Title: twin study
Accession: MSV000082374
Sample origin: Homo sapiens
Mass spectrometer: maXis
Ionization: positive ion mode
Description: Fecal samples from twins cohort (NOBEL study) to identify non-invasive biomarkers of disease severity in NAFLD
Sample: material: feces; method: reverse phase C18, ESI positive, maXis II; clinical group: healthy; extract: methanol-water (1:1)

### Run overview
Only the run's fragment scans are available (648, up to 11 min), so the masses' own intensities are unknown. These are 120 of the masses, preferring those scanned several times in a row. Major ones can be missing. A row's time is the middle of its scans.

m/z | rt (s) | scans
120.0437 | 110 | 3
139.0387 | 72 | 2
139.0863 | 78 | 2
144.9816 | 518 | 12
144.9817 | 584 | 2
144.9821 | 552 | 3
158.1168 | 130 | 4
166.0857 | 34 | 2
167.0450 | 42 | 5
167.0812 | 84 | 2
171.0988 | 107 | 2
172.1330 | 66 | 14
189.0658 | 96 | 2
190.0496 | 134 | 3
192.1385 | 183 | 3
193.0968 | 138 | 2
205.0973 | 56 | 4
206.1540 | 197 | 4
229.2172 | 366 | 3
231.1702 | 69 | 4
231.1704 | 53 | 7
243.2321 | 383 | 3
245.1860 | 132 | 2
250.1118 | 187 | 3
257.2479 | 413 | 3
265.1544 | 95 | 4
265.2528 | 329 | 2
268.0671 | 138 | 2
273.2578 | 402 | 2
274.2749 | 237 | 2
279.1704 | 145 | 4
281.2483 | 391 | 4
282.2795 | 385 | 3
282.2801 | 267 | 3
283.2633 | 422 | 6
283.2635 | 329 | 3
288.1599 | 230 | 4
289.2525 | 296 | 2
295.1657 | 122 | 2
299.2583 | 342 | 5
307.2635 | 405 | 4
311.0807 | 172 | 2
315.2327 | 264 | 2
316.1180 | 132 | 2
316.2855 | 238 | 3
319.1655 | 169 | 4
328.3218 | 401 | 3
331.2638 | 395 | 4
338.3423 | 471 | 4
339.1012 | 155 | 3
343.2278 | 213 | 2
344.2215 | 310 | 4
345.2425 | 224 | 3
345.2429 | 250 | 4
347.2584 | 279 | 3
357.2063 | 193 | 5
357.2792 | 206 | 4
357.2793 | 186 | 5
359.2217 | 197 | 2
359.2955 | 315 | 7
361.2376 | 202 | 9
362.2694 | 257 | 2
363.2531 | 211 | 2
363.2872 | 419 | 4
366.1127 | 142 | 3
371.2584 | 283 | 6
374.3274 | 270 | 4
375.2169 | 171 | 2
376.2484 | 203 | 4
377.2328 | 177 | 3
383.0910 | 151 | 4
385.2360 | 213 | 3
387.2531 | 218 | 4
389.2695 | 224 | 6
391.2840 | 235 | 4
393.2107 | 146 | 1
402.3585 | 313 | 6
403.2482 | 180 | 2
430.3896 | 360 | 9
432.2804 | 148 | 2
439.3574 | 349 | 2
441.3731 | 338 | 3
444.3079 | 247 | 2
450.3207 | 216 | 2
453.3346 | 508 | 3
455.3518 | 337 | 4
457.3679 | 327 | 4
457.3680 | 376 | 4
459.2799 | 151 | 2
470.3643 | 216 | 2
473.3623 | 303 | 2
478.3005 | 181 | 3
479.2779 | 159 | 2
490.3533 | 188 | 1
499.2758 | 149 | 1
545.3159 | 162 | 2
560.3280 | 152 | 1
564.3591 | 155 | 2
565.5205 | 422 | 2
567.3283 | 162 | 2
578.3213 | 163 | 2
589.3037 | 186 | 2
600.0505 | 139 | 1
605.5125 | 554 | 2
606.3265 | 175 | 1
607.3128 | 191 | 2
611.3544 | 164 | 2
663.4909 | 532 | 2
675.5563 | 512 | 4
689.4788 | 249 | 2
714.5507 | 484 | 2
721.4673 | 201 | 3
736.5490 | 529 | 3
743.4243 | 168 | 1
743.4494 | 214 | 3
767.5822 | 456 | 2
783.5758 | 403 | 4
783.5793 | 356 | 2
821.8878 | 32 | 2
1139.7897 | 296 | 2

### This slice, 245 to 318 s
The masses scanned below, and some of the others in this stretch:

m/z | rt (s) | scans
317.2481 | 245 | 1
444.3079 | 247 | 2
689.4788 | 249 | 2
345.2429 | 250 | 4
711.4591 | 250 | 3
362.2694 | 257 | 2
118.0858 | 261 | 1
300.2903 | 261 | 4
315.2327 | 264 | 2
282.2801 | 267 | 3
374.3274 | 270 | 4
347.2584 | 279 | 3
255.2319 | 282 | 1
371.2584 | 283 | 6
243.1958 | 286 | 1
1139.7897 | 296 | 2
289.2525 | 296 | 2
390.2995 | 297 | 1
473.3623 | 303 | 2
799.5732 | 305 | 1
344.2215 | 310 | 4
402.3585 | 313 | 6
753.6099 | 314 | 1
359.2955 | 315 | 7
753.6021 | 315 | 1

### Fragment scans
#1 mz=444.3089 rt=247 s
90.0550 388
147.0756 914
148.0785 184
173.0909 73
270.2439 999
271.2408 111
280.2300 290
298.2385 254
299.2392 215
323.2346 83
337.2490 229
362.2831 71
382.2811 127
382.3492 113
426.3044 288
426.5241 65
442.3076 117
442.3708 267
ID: By mass alone: 173.0909 C7H13N2O3+, 147.0756 C5H11N2O3+, 90.0550 C3H8NO2+.

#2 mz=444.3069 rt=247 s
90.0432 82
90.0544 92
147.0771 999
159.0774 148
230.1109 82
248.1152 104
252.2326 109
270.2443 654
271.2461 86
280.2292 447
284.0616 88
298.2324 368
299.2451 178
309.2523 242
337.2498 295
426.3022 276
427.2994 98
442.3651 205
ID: By mass alone: 90.0544 C3H8NO2+.

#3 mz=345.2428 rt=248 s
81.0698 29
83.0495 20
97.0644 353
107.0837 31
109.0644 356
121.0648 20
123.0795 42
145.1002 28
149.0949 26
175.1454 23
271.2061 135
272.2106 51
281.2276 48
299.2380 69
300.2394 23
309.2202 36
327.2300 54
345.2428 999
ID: Assigned ions: 299.2380 C21H31O+, 271.2061 C19H27O+, 109.0644 C7H9O+, 97.0644 C6H9O+. Ion formula C22H33O3+; adduct and structure open.

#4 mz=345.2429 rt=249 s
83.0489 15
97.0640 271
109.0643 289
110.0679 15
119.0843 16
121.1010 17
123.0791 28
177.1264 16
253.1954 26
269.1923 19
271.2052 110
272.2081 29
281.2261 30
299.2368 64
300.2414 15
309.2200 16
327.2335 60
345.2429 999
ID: Fragments: 299.2368 C21H31O+, 271.2052 C19H27O+, 109.0643 C7H9O+, 97.0640 C6H9O+. Ion formula C22H33O3+; adduct and structure open.

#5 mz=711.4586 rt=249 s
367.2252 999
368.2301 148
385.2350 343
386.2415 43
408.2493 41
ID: Ion formula C44H64NaO6+; adduct and structure open.

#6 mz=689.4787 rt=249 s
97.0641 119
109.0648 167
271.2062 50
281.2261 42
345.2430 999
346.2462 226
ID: Fragment formulas: 345.2430 C22H33O3+, 281.2261 C21H29+, 271.2062 C19H27O+, 109.0648 C7H9O+, 97.0641 C6H9O+. Ion formula probably C44H65O6+.

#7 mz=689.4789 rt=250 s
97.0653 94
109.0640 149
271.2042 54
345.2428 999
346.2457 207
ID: Ion formula probably C44H65O6+.

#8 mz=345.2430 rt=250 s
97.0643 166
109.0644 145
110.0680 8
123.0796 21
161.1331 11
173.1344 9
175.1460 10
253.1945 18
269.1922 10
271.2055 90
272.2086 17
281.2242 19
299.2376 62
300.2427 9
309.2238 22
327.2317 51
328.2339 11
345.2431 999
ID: Assigned product ions: 271.2055 C19H27O+, 109.0644 C7H9O+, 97.0643 C6H9O+. Ion formula C22H33O3+; adduct and structure open. Likely class: Steroids and steroid derivatives.

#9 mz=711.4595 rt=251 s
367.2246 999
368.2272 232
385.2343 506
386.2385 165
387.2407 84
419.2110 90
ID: Tentatively 3-oxo-23,24-bisnor-4-cholenoate, CC(C(=O)O)C1CCC2C3CCC4=CC(=O)CCC4(C)C3CCC12C (C22H32O3, [2M+Na]+). This ion alone may not settle the call.

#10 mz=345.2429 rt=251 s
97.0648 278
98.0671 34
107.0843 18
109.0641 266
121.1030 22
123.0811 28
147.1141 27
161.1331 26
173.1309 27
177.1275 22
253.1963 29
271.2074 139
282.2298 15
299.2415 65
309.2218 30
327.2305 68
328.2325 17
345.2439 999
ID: Appears at about the same time as scan 9, and together they fit one molecule, C22H32O3, as [2M+Na]+ there and [M+H]+ here. Fragments: 327.2305 C22H31O2+, 309.2218 C22H29O+, 177.1275 C12H17O+, 173.1309 C13H17+, 109.0641 C7H9O+, 97.0648 C6H9O+. Tentatively 3-oxo-23,24-bisnor-4-cholenoate, CC(C(=O)O)C1CCC2C3CCC4=CC(=O)CCC4(C)C3CCC12C (C22H32O3, [M+H]+).
Possible structures for C22H32O3 [M+H]+ (probability):
  3-oxo-23,24-bisnor-4-cholenoate, CC(C(=O)O)C1CCC2C3CCC4=CC(=O)CCC4(C)C3CCC12C (55%)
  CC(O)(C=O)C1CCC2C3CCC4=CC(=O)CCC4(C)C3CCC21C (6%)
  Testosterone propionate, CCC(=O)OC1CCC2C3CC=C4CC(=O)CCC4(C)C3CCC12C (4%)
  something else (35%)

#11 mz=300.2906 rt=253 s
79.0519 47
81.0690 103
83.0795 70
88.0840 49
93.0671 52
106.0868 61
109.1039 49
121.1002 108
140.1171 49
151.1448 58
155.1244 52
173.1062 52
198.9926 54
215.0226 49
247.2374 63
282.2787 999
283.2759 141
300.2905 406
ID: Fragment formulas: 282.2787 C18H36NO+, 121.1002 C9H13+. Ion C18H38NO2+, likely [M+H]+ of C18H37NO2; structure open.

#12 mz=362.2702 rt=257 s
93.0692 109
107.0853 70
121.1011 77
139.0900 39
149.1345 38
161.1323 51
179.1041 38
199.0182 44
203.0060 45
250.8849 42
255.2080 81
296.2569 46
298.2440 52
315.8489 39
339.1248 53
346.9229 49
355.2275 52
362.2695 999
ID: Ion formula C22H36NO3+; adduct and structure open. This scan alone may not settle the call.

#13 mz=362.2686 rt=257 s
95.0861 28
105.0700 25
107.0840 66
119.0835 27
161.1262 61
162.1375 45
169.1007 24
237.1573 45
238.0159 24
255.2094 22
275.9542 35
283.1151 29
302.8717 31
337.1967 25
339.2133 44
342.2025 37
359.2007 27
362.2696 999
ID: Peaks explained: 105.0700 C8H9+, 95.0861 C7H11+. Ion formula C22H36NO3+; adduct and structure open.

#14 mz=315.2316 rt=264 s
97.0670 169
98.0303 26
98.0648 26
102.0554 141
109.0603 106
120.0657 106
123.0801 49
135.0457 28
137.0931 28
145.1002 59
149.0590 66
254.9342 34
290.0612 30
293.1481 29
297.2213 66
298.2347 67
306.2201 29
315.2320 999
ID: Assigned product ions: 297.2213 C21H29O+, 149.0590 C9H9O2+, 145.1002 C11H13+, 123.0801 C8H11O+. Ion formula C21H31O2+; adduct and structure open.

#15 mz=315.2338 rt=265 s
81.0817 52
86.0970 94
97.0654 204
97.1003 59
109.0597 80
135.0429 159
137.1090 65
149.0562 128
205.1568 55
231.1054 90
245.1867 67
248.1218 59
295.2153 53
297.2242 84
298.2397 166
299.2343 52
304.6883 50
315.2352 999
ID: Neutral losses: H2O to 297.2242. By mass alone: 97.1003 C7H13+, 97.0654 C6H9O+, 86.0970 C5H12N+. Possible markers: 86.0970 (leucine or isoleucine immonium).

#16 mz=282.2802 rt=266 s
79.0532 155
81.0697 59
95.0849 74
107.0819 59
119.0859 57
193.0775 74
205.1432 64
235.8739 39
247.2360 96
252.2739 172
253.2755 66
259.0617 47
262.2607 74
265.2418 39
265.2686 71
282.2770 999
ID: Ion formula C18H36NO+; adduct and structure open. This scan alone may not settle the call.

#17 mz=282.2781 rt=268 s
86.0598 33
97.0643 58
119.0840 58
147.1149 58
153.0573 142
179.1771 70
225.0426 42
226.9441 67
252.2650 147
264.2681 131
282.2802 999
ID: Ion formula C18H36NO+; adduct and structure open. This scan alone may not settle the call.

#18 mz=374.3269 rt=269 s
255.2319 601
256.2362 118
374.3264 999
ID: Ion formula probably C21H44NO4+. This scan alone may not settle the call.

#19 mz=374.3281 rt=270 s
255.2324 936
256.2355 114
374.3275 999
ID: Tentatively bis(2-hydroxyethyl)-methyl-(2-tetradecanoyloxyethyl)azanium, CCCCCCCCCCCCCC(=O)OCC[N+](C)(CCO)CCO or a related isomer (C21H44NO4, [M]+). This scan alone may not settle the call.

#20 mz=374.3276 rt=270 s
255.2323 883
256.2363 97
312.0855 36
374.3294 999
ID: Tentative formulas, best first: C21H44NO4+ 0.37.

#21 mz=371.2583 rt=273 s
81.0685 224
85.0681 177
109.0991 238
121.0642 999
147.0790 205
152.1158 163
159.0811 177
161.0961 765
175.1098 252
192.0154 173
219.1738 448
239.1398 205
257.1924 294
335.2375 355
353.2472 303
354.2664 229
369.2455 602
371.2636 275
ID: Ion formula C24H35O3+; adduct and structure open.

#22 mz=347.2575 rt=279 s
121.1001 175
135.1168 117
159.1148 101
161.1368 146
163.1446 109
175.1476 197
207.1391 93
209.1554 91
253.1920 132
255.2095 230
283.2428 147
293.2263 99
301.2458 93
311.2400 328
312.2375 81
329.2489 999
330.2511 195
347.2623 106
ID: Ion formula probably C22H35O3+. This scan alone may not settle the call.

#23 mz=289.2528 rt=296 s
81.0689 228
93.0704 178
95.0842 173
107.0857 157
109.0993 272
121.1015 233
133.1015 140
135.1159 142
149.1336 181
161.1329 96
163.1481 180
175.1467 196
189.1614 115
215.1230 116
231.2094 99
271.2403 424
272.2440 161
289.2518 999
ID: Peaks explained: 271.2403 C20H31+, 175.1467 C13H19+, 121.1015 C9H13+, 81.0689 C6H9+. Ion formula C20H33O+; adduct and structure open.

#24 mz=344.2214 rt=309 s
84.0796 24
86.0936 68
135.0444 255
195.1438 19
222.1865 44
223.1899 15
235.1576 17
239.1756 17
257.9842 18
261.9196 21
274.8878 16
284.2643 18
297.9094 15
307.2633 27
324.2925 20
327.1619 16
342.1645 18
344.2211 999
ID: Peaks explained: 135.0444 C8H7O2+, 84.0796 C5H10N+. Ion formula C21H30NO3+; adduct and structure open. Likely class: Benzodioxoles.

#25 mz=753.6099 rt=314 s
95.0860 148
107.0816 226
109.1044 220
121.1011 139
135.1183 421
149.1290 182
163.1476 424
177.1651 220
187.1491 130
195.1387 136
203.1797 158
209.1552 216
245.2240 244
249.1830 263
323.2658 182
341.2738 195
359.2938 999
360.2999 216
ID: By mass alone: 163.1476 C12H19+, 121.1011 C9H13+, 95.0860 C7H11+.

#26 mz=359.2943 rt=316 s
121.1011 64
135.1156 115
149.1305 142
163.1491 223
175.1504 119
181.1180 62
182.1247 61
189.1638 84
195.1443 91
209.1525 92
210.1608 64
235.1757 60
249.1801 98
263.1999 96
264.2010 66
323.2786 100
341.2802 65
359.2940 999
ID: Assigned product ions: 263.1999 C17H27O2+, 209.1525 C13H21O2+, 189.1638 C14H21+, 135.1156 C10H15+, 121.1011 C9H13+. Ion formula C24H39O2+; adduct and structure open.

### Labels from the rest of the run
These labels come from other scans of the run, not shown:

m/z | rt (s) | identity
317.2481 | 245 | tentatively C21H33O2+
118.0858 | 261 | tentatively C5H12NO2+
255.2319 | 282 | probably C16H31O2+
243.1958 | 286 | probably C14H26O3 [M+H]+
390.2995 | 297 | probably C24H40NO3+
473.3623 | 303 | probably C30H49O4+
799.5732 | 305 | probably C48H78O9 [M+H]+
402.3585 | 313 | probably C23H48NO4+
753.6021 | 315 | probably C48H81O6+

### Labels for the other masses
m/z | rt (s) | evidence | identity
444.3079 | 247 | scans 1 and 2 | not assigned
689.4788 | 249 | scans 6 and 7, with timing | probably [2M+H]+ of the molecule that gives 345.2429 (tentatively 3-oxo-23,24-bisnor-4-cholenoate)
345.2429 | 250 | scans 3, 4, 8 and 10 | tentatively 3-oxo-23,24-bisnor-4-cholenoate, C22H32O3 [M+H]+
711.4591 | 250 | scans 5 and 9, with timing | probably [2M+Na]+ of the molecule that gives 345.2429 (tentatively 3-oxo-23,24-bisnor-4-cholenoate)
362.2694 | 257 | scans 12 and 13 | probably C22H36NO3+
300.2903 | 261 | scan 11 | probably C18H37NO2 [M+H]+
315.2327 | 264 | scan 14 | probably C21H31O2+
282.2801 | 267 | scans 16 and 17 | probably C18H36NO+
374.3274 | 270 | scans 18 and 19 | tentatively bis(2-hydroxyethyl)-methyl-(2-tetradecanoyloxyethyl)azanium or an isomer, C21H44NO4 [M]+, usually a lab contaminant
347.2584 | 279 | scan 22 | tentatively C22H35O3+
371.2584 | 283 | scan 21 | probably C24H35O3+
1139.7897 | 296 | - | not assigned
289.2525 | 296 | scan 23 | C20H33O+
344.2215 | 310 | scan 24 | C21H30NO3+
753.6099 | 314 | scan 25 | not assigned
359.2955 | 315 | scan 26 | probably C24H39O2+

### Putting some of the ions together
- At 250 s, 3 masses probably come from one molecule, tentatively 3-oxo-23,24-bisnor-4-cholenoate (C22H32O3): 345.2429 [M+H]+, 689.4788 [2M+H]+ and 711.4591 [2M+Na]+.